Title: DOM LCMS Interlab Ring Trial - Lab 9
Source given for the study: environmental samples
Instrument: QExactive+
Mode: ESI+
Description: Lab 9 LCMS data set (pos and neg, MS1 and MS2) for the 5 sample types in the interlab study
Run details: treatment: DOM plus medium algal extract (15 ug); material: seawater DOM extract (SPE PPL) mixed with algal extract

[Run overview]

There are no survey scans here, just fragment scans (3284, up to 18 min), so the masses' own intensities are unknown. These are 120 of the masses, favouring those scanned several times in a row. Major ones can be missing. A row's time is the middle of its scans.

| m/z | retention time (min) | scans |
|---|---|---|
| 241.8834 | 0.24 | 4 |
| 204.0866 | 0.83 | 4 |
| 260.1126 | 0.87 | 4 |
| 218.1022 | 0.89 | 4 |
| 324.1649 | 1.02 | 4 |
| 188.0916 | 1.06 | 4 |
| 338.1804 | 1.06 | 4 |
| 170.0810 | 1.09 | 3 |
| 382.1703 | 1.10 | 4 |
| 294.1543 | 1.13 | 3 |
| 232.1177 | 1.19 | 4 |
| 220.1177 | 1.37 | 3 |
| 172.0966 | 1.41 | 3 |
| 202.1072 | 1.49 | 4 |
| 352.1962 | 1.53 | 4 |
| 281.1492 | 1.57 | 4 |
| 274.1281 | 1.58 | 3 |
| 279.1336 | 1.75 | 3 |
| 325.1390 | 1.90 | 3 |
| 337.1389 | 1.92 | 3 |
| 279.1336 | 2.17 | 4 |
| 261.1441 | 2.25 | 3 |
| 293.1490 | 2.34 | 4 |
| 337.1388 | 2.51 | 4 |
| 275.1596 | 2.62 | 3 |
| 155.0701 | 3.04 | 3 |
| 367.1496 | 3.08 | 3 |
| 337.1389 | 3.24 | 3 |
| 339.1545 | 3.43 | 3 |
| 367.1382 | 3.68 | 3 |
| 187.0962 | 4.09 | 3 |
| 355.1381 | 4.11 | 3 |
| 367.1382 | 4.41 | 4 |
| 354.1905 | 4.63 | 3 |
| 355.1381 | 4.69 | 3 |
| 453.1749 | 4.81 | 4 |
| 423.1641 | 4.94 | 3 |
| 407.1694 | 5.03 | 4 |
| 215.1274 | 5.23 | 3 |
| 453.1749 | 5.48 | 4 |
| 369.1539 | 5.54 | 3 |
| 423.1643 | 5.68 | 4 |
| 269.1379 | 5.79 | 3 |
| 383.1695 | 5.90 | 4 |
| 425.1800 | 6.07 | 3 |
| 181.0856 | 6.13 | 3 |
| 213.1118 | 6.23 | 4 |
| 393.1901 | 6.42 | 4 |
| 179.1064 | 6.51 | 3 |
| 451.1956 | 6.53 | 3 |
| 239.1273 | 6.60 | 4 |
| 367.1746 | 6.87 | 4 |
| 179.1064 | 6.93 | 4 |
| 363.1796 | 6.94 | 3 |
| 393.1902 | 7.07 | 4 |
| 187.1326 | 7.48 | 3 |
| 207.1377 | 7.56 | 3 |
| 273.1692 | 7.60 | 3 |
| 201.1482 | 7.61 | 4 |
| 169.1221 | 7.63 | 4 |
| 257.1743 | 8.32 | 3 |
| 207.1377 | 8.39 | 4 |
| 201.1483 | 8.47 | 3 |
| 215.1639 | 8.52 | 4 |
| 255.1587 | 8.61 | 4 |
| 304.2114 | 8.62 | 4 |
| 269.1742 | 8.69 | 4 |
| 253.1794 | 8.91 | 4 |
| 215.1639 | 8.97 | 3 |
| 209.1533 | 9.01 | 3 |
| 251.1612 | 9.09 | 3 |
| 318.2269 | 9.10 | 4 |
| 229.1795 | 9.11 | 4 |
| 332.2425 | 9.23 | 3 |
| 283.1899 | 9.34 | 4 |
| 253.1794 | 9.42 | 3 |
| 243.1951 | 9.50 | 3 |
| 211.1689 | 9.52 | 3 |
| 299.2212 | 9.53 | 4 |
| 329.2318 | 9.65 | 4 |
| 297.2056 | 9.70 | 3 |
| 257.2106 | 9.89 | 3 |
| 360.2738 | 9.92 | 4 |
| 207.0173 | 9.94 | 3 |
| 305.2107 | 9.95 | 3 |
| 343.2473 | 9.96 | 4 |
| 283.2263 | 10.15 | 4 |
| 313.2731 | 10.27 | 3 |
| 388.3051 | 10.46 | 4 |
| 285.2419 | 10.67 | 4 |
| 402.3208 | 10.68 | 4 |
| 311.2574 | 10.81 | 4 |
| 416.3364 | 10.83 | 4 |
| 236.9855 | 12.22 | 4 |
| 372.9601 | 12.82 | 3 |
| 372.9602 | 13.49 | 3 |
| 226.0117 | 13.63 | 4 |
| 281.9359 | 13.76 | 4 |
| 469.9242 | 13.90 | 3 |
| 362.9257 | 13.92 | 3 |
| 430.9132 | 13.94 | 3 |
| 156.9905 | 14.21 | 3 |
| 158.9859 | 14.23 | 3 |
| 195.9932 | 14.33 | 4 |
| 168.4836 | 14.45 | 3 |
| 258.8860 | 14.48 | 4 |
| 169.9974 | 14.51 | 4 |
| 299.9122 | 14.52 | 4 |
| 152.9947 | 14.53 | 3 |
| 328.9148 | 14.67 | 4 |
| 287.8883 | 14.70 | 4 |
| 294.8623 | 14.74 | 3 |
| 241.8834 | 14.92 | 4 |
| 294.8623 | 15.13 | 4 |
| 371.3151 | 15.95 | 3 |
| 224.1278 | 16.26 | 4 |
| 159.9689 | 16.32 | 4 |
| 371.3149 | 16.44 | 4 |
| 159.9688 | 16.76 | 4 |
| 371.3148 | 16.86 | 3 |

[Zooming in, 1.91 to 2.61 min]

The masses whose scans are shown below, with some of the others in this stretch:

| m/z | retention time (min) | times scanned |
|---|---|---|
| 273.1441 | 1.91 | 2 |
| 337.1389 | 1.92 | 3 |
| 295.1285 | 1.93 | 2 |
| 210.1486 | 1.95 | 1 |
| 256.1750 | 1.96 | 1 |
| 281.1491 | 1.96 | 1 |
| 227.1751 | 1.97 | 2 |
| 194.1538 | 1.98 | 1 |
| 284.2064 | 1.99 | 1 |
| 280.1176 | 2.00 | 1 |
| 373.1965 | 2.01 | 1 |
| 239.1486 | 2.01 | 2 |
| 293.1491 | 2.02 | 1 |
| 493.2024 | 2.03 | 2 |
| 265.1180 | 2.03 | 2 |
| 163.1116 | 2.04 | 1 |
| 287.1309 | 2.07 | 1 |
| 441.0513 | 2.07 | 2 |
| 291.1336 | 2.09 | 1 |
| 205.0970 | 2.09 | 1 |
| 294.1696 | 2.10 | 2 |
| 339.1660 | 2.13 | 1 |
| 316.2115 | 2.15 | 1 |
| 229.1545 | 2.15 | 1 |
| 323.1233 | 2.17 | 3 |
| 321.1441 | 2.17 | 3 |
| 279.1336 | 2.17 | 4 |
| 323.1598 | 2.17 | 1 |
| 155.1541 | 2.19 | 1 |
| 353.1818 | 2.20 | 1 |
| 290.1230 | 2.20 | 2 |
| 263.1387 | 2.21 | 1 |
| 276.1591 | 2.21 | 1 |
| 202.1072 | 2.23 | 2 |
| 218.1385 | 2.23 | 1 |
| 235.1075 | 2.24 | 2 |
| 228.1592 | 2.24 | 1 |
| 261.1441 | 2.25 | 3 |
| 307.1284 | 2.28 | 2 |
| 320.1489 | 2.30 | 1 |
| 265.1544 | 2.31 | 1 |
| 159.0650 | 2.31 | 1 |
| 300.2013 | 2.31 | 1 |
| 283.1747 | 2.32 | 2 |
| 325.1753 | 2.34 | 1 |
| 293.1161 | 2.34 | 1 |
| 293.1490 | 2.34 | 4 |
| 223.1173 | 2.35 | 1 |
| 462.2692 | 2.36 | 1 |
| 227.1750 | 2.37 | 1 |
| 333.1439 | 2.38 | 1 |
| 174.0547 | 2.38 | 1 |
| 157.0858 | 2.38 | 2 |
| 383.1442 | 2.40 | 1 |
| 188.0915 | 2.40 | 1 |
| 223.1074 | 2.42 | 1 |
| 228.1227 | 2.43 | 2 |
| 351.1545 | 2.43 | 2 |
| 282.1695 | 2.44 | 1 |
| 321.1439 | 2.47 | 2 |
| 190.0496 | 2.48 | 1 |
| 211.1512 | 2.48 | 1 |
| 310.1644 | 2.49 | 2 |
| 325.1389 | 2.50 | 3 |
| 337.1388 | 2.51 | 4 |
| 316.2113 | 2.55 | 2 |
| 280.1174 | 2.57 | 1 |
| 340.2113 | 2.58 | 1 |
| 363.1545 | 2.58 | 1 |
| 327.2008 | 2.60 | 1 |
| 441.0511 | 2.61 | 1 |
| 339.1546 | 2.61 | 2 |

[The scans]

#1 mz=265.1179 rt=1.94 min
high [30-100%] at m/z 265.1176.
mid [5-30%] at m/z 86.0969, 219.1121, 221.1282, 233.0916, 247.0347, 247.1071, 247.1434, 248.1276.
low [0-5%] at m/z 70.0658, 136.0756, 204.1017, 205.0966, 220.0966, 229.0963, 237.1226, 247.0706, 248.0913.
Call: Mass differences fit NH3 to 248.0913, H2O to 247.1071, CH4O to 233.0916, CO2 to 221.1282. Ion formula C13H17N2O4+; adduct and structure open.

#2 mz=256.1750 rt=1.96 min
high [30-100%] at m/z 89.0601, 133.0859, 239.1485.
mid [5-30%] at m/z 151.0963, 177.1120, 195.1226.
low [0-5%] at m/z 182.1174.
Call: pentaethylene glycol, OCCOCCOCCOCCOCCO; C10H22O6, [M+NH4]+. No standard was run.
Ranked candidates for C10H22O6 [M+NH4]+:
  pentaethylene glycol, OCCOCCOCCOCCOCCO (0.91)
  none of these (0.09)

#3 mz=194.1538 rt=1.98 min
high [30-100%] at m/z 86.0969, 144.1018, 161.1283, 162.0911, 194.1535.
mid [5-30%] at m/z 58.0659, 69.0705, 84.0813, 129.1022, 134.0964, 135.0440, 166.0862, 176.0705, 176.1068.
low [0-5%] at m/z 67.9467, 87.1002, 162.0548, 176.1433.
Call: Tentative composition C12H20NO+.

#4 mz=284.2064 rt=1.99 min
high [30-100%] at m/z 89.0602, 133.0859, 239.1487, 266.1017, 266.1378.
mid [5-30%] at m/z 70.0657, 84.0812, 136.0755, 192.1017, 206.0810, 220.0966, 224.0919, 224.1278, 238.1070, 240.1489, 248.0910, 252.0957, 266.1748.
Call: Mass differences fit C2H7N to 239.1487. C12H30NO6+; most likely C12H26O6 as [M+NH4]+. No structure assigned. This scan alone may not settle the call.
Ranked candidates for C12H26O6 [M+NH4]+:
  3,6,9,12,15-Pentaoxaheptadecan-1-ol, CCOCCOCCOCCOCCOCCO (0.49)
  none of these (0.51)

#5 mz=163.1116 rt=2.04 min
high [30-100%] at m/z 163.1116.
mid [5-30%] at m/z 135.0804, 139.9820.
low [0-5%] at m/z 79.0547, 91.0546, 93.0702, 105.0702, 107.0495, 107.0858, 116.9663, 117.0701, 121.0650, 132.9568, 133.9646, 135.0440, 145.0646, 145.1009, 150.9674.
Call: Mass differences fit C2H4 to 135.0804, C3H6 to 121.0650, C2H6O to 117.0701, C4H8 to 107.0495. Tentative composition C11H15O+. Possibly formed in the source.

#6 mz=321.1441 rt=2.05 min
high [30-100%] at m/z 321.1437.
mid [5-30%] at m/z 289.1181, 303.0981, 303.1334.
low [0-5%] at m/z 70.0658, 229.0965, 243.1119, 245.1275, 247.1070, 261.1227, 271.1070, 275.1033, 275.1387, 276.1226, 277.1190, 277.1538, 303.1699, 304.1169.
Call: Mass differences fit CH4O to 289.1181, CH3NO to 276.1226, CH2O2 to 275.1387, C2H6O to 275.1033. Ion formula C16H21N2O5+; adduct and structure open.

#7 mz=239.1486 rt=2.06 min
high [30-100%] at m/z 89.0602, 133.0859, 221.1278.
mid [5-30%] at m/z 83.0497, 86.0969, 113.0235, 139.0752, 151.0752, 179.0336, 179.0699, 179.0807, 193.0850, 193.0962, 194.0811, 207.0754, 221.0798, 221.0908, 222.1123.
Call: Appears at about the same time as scan 2, and together they fit one molecule, C10H22O6, as [M+NH4]+ there and [M+H]+ here. So this ion is probably C10H23O6+.
Ranked candidates for C10H22O6 [M+H]+:
  pentaethylene glycol, OCCOCCOCCOCCOCCO (0.43)
  none of these (0.57)

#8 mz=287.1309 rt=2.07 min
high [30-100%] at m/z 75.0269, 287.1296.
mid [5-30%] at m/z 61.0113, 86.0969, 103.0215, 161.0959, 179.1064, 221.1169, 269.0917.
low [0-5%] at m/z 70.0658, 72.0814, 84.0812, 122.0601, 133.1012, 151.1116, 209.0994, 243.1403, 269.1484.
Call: Fragments with one fitting formula: 151.1116 C10H15O+, 133.1012 C10H13+, 86.0969 C5H12N+, 84.0812 C5H10N+, 72.0814 C4H10N+. Possible markers: 86.0969 (leucine or isoleucine immonium). Formula: undetermined. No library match.

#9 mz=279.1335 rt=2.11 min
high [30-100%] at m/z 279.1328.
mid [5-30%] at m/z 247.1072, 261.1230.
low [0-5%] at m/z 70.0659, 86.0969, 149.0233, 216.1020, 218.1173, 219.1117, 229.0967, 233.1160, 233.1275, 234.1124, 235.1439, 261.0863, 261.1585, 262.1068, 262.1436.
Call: Mass differences fit H2O to 261.1230, CH4O to 247.1072. Fragments with one fitting formula: 149.0233 C8H5O3+, 86.0969 C5H12N+. Candidate ion formulas, none certain: C14H19N2O4+ 0.84. The first would be C14H18N2O4 as [M+H]+. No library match.

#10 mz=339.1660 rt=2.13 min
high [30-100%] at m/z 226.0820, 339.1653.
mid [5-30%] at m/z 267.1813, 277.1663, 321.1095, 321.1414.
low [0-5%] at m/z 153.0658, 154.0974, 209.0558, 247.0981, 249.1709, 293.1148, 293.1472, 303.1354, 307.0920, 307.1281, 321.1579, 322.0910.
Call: Tentative composition C15H23N4O5+. This scan alone may not settle the call.

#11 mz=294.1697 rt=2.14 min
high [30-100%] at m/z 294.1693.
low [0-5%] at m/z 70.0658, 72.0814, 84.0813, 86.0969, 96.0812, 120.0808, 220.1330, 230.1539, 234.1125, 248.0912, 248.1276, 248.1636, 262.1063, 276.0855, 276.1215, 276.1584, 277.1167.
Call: Mass differences fit CH2O2 + H2O to 230.1539. Ion formula C16H24NO4+; adduct and structure open.

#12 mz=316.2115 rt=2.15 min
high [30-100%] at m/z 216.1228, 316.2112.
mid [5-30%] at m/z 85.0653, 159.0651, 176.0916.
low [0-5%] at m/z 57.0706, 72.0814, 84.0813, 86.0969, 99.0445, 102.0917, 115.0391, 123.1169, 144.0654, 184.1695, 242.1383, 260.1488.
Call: [M+H]+ of C16H29NO5; best candidate, uncertain: COC(=O)CCC(=O)OCCN1C(C)(C)CC(O)CC1(C)C.
Ranked candidates for C16H29NO5 [M+H]+:
  COC(=O)CCC(=O)OCCN1C(C)(C)CC(O)CC1(C)C (0.65)
  C=C(CC(=O)OC)OOCCN1C(C)(C)CC(O)CC1(C)C (0.06)
  COC(=O)CCC(=O)OCCN1C(C)(C)CCC(O)C1(C)C (0.03)
  none of these (0.26)

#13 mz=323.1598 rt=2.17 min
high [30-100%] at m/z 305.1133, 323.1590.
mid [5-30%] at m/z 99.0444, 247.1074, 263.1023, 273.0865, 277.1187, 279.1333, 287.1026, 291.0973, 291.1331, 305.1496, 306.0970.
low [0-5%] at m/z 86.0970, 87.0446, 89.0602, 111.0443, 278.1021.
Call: Mass differences fit H2O to 305.1496, C2H7N to 278.1021, C2H6O to 277.1187. Tentative composition C16H23N2O5+. The call may need more than this one scan.

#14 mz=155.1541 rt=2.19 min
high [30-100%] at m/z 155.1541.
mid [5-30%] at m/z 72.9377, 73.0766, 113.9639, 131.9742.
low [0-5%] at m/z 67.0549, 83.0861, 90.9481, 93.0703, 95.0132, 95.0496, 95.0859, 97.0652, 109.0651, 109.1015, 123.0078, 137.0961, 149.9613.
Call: C9H19N2+; most likely C9H18N2 as [M+H]+. No structure assigned.

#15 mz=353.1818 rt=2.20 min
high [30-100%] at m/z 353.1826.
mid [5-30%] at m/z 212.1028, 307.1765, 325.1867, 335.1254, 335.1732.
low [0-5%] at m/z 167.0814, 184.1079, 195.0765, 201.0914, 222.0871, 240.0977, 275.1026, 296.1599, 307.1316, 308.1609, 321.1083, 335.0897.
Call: Mass differences fit H2O to 335.1732, CH2O2 to 307.1765. Ion formula C16H25N4O5+; adduct and structure open.

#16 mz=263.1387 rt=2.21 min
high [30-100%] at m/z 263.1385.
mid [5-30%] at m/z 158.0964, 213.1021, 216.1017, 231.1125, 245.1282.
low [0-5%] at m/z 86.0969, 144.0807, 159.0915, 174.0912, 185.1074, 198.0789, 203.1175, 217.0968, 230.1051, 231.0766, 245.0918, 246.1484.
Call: Mass differences fit H2O to 245.1282, CH4O to 231.1125. C14H19N2O3+; most likely C14H18N2O3 as [M+H]+. No structure assigned.

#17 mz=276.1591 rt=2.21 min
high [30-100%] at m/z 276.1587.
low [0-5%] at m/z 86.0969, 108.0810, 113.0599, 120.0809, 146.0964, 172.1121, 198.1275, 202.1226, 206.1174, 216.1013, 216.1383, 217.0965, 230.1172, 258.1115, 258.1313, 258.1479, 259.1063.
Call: Mass differences fit C2H6O to 230.1172, C2H4O2 to 216.1383. Ion formula C16H22NO3+; adduct and structure open.

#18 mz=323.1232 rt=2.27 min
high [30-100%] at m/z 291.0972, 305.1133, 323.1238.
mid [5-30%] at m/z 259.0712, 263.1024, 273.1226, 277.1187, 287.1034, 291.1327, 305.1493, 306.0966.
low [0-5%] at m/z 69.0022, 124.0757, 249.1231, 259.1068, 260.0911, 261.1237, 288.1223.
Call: Mass differences fit H2O to 305.1133, CH4O to 291.0972, CH2O2 to 277.1187. Tentative composition C15H19N2O6+.

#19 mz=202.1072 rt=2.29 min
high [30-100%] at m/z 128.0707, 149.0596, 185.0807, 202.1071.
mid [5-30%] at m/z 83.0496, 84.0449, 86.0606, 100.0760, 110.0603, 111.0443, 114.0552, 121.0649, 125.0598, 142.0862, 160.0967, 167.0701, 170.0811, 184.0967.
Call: Mass differences fit NH3 to 185.0807, H2O to 184.0967, CH4O to 170.0811, C2H4O2 to 142.0862. Fragments with one fitting formula: 170.0811 C8H12NO3+, 142.0862 C7H12NO2+, 128.0707 C6H10NO2+, 110.0603 C6H8NO+, 84.0449 C4H6NO+. Possible markers: 84.0449 (glutamate or glutamine fragment). Formula: undetermined. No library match.

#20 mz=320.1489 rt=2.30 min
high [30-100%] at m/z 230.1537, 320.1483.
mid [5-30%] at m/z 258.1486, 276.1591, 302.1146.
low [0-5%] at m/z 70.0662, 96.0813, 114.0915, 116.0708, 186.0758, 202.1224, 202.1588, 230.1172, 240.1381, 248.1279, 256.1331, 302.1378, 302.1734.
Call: Mass differences fit CO2 to 276.1591. C17H22NO5+; most likely C17H21NO5 as [M+H]+. No structure assigned.

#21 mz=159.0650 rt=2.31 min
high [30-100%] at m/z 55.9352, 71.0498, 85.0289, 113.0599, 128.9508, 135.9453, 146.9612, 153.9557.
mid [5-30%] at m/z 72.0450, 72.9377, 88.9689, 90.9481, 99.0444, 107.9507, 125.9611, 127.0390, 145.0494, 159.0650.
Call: Mass differences fit CH4O to 127.0390, CH2O2 to 113.0599, C2H4O2 to 99.0444. Fragments with one fitting formula: 127.0390 C6H7O3+, 113.0599 C6H9O2+, 99.0444 C5H7O2+, 85.0289 C4H5O2+, 71.0498 C4H7O+. Formula: undetermined. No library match.

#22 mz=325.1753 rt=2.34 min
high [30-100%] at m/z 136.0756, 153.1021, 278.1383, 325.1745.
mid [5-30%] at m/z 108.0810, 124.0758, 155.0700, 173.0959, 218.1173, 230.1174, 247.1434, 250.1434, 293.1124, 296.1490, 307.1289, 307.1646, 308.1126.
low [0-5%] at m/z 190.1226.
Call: Mass differences fit C2H5NO2 to 250.1434. Fragments with one fitting formula: 136.0756 C8H10NO+, 124.0758 C7H10NO+, 108.0810 C7H10N+. Possible markers: 136.0756 (tyrosine immonium). Formula: undetermined. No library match.

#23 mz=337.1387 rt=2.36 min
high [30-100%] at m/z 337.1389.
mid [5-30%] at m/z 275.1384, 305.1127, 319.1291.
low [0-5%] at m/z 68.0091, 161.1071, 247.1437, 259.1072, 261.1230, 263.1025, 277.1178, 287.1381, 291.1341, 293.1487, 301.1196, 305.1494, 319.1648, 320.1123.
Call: Mass differences fit H2O to 319.1291, CH4O to 305.1127, CH2O2 to 291.1341, C6H8O6 to 161.1071. Ion formula C16H21N2O6+; adduct and structure open.

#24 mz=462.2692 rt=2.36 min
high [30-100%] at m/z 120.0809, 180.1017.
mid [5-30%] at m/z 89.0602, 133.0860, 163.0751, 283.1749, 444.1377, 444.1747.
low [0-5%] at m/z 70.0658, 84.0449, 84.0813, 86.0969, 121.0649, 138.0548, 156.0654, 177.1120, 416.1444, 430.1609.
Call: Tentative composition C22H40NO9+. The call may need more than this one scan.

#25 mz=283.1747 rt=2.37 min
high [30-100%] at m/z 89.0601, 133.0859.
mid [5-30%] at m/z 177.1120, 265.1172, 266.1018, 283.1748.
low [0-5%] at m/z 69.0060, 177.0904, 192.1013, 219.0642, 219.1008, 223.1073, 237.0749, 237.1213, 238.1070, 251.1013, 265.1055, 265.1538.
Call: Likely Hexaethylene glycol, OCCOCCOCCOCCOCCOCCO (C12H26O7, [M+H]+). This scan alone may not settle the call.
Ranked candidates for C12H26O7 [M+H]+:
  Hexaethylene glycol, OCCOCCOCCOCCOCCOCCO (0.82)
  none of these (0.18)

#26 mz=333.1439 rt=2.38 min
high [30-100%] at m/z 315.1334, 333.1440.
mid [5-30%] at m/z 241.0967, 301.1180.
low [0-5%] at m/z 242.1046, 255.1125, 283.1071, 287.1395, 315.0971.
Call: Mass differences fit H2O to 315.1334. C17H21N2O5+; most likely C17H20N2O5 as [M+H]+. No structure assigned.

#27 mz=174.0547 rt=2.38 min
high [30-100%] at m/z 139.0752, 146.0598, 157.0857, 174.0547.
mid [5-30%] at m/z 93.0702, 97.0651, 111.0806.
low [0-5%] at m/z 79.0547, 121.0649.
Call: Mass differences fit CO to 146.0598. Ion formula C10H8NO2+; adduct and structure open. Possibly formed in the source.

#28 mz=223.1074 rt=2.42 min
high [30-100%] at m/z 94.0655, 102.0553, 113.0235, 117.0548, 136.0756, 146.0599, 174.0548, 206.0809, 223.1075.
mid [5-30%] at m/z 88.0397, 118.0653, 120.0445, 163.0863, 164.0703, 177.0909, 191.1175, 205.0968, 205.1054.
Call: Mass differences fit NH3 to 206.0809, H2O to 205.0968, C2H4O2 to 163.0863, C5H7NO3 to 94.0655. Fragments with one fitting formula: 146.0599 C9H8NO+, 136.0756 C8H10NO+, 117.0548 C5H9O3+, 113.0235 C5H5O3+, 94.0655 C6H8N+. Possible markers: 136.0756 (tyrosine immonium). Formula: undetermined. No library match.

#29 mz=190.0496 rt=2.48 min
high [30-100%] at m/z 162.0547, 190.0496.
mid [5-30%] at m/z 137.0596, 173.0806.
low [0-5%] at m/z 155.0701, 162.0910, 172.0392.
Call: Mass differences fit CO to 162.0547. [M+H]+ of C10H7NO3; best candidate, uncertain: Kynurenic acid, O=C(O)c1cc(=O)c2ccccc2[nH]1.
Ranked candidates for C10H7NO3 [M+H]+:
  Kynurenic acid, O=C(O)c1cc(=O)c2ccccc2[nH]1 (0.63)
  8-hydroxy-2-quinolinecarboxylic acid, O=C(O)c1ccc2cccc(O)c2n1 (0.06)
  none of these (0.31)

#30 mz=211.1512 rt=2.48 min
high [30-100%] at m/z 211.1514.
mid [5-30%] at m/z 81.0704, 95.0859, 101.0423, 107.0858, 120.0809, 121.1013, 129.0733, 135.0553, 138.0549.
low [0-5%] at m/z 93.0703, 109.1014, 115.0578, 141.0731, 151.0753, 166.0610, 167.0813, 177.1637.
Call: Mass differences fit H2S to 177.1637. Fragments with one fitting formula: 121.1013 C9H13+, 107.0858 C8H11+, 95.0859 C7H11+, 93.0703 C7H9+, 81.0704 C6H9+. Formula: undetermined. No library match.

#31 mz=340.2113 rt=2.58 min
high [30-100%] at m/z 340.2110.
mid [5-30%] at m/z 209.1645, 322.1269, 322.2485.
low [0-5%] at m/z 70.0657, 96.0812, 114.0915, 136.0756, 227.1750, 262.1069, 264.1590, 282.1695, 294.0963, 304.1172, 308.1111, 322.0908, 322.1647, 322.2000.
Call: Fragments with one fitting formula: 136.0756 C8H10NO+, 114.0915 C6H12NO+, 96.0812 C6H10N+, 70.0657 C4H8N+. Possible markers: 136.0756 (tyrosine immonium), 70.0657 (proline immonium). Formula: undetermined. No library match.

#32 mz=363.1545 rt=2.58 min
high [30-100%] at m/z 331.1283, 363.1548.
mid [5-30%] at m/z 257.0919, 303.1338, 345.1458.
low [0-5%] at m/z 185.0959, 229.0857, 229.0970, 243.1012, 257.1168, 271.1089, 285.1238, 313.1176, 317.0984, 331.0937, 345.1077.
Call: Mass differences fit CH4O to 331.1283, C2H4O2 to 303.1338. C18H23N2O6+; most likely C18H22N2O6 as [M+H]+. No structure assigned.

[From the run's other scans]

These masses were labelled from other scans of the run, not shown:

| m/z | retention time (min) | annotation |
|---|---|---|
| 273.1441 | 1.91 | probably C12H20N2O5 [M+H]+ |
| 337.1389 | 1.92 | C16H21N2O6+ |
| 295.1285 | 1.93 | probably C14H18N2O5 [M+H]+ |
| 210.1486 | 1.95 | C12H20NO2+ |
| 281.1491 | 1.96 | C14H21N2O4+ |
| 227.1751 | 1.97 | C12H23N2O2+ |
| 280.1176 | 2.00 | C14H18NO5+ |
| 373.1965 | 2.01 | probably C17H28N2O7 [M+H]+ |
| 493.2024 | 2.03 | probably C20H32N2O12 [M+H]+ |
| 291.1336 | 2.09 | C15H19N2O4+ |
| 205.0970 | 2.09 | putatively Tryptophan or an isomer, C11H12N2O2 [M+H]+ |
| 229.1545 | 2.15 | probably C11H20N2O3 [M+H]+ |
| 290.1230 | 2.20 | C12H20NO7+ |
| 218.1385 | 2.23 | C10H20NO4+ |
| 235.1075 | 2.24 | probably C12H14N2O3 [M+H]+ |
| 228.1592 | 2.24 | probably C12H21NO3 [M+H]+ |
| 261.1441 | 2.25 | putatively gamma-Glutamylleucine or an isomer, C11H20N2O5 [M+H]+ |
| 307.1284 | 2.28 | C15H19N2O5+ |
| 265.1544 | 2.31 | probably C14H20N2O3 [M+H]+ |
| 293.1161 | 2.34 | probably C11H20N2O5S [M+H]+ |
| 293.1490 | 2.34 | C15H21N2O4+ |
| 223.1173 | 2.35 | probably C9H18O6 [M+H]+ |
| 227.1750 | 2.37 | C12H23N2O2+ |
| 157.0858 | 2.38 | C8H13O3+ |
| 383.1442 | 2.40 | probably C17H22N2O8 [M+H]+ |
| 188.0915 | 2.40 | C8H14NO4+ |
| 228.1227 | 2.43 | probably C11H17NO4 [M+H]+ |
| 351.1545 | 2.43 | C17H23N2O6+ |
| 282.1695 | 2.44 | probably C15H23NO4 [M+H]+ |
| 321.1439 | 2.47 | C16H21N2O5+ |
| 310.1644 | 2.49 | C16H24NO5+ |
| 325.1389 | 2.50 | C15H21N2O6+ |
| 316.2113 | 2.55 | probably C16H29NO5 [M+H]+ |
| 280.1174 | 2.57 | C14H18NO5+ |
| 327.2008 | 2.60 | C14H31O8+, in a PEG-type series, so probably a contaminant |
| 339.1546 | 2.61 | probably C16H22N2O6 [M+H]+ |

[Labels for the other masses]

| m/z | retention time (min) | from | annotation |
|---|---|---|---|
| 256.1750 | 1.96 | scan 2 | pentaethylene glycol, C10H22O6 [M+NH4]+, usually a lab contaminant |
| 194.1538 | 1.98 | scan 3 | tentatively C12H20NO+ |
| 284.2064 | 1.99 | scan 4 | probably C12H26O6 [M+NH4]+ |
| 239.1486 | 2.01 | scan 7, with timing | probably [M+H]+ of the molecule that gives 256.1750 (pentaethylene glycol), usually a lab contaminant |
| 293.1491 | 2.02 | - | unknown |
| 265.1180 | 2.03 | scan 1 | probably C13H17N2O4+ |
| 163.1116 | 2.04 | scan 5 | tentatively C11H15O+ |
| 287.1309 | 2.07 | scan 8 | unknown |
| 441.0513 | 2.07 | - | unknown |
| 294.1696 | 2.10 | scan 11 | probably C16H24NO4+ |
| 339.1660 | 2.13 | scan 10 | tentatively C15H23N4O5+ |
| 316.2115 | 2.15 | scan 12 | tentatively COC(=O)CCC(=O)OCCN1C(C)(C)CC(O)CC1(C)C, C16H29NO5 [M+H]+, usually a lab contaminant |
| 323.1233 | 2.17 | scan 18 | tentatively C15H19N2O6+ |
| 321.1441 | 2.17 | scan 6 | probably C16H21N2O5+ |
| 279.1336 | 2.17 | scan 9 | unknown |
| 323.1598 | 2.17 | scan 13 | tentatively C16H23N2O5+ |
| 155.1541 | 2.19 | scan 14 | probably C9H18N2 [M+H]+ |
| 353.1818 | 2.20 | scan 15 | probably C16H25N4O5+ |
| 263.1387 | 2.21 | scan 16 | probably C14H18N2O3 [M+H]+ |
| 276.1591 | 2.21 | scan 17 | C16H22NO3+ |
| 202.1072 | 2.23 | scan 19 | unknown |
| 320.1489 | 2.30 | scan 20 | probably C17H21NO5 [M+H]+ |
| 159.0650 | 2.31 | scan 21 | unknown |
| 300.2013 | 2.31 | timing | probably [M+NH4]+ of the molecule that gives 283.1747 (likely Hexaethylene glycol), usually a lab contaminant |
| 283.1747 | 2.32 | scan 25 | likely Hexaethylene glycol, C12H26O7 [M+H]+, usually a lab contaminant |
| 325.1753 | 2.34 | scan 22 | unknown |
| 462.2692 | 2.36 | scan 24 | tentatively C22H40NO9+ |
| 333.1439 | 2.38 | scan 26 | probably C17H20N2O5 [M+H]+ |
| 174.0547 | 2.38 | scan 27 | probably C10H8NO2+ |
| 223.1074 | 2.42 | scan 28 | unknown |
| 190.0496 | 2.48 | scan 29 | tentatively Kynurenic acid, C10H7NO3 [M+H]+ |
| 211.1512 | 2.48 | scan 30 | unknown |
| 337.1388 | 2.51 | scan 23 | probably C16H21N2O6+ |
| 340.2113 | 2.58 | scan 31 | unknown |
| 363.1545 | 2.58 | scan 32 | probably C18H22N2O6 [M+H]+ |
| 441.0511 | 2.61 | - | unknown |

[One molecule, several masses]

- At 1.96 min, 2 masses probably come from one molecule, pentaethylene glycol (C10H22O6), usually a lab contaminant: 256.1750 [M+NH4]+ and 239.1486 [M+H]+.
- At 2.32 min, 2 masses probably come from one molecule, likely Hexaethylene glycol (C12H26O7), usually a lab contaminant: 283.1747 [M+H]+ and 300.2013 [M+NH4]+.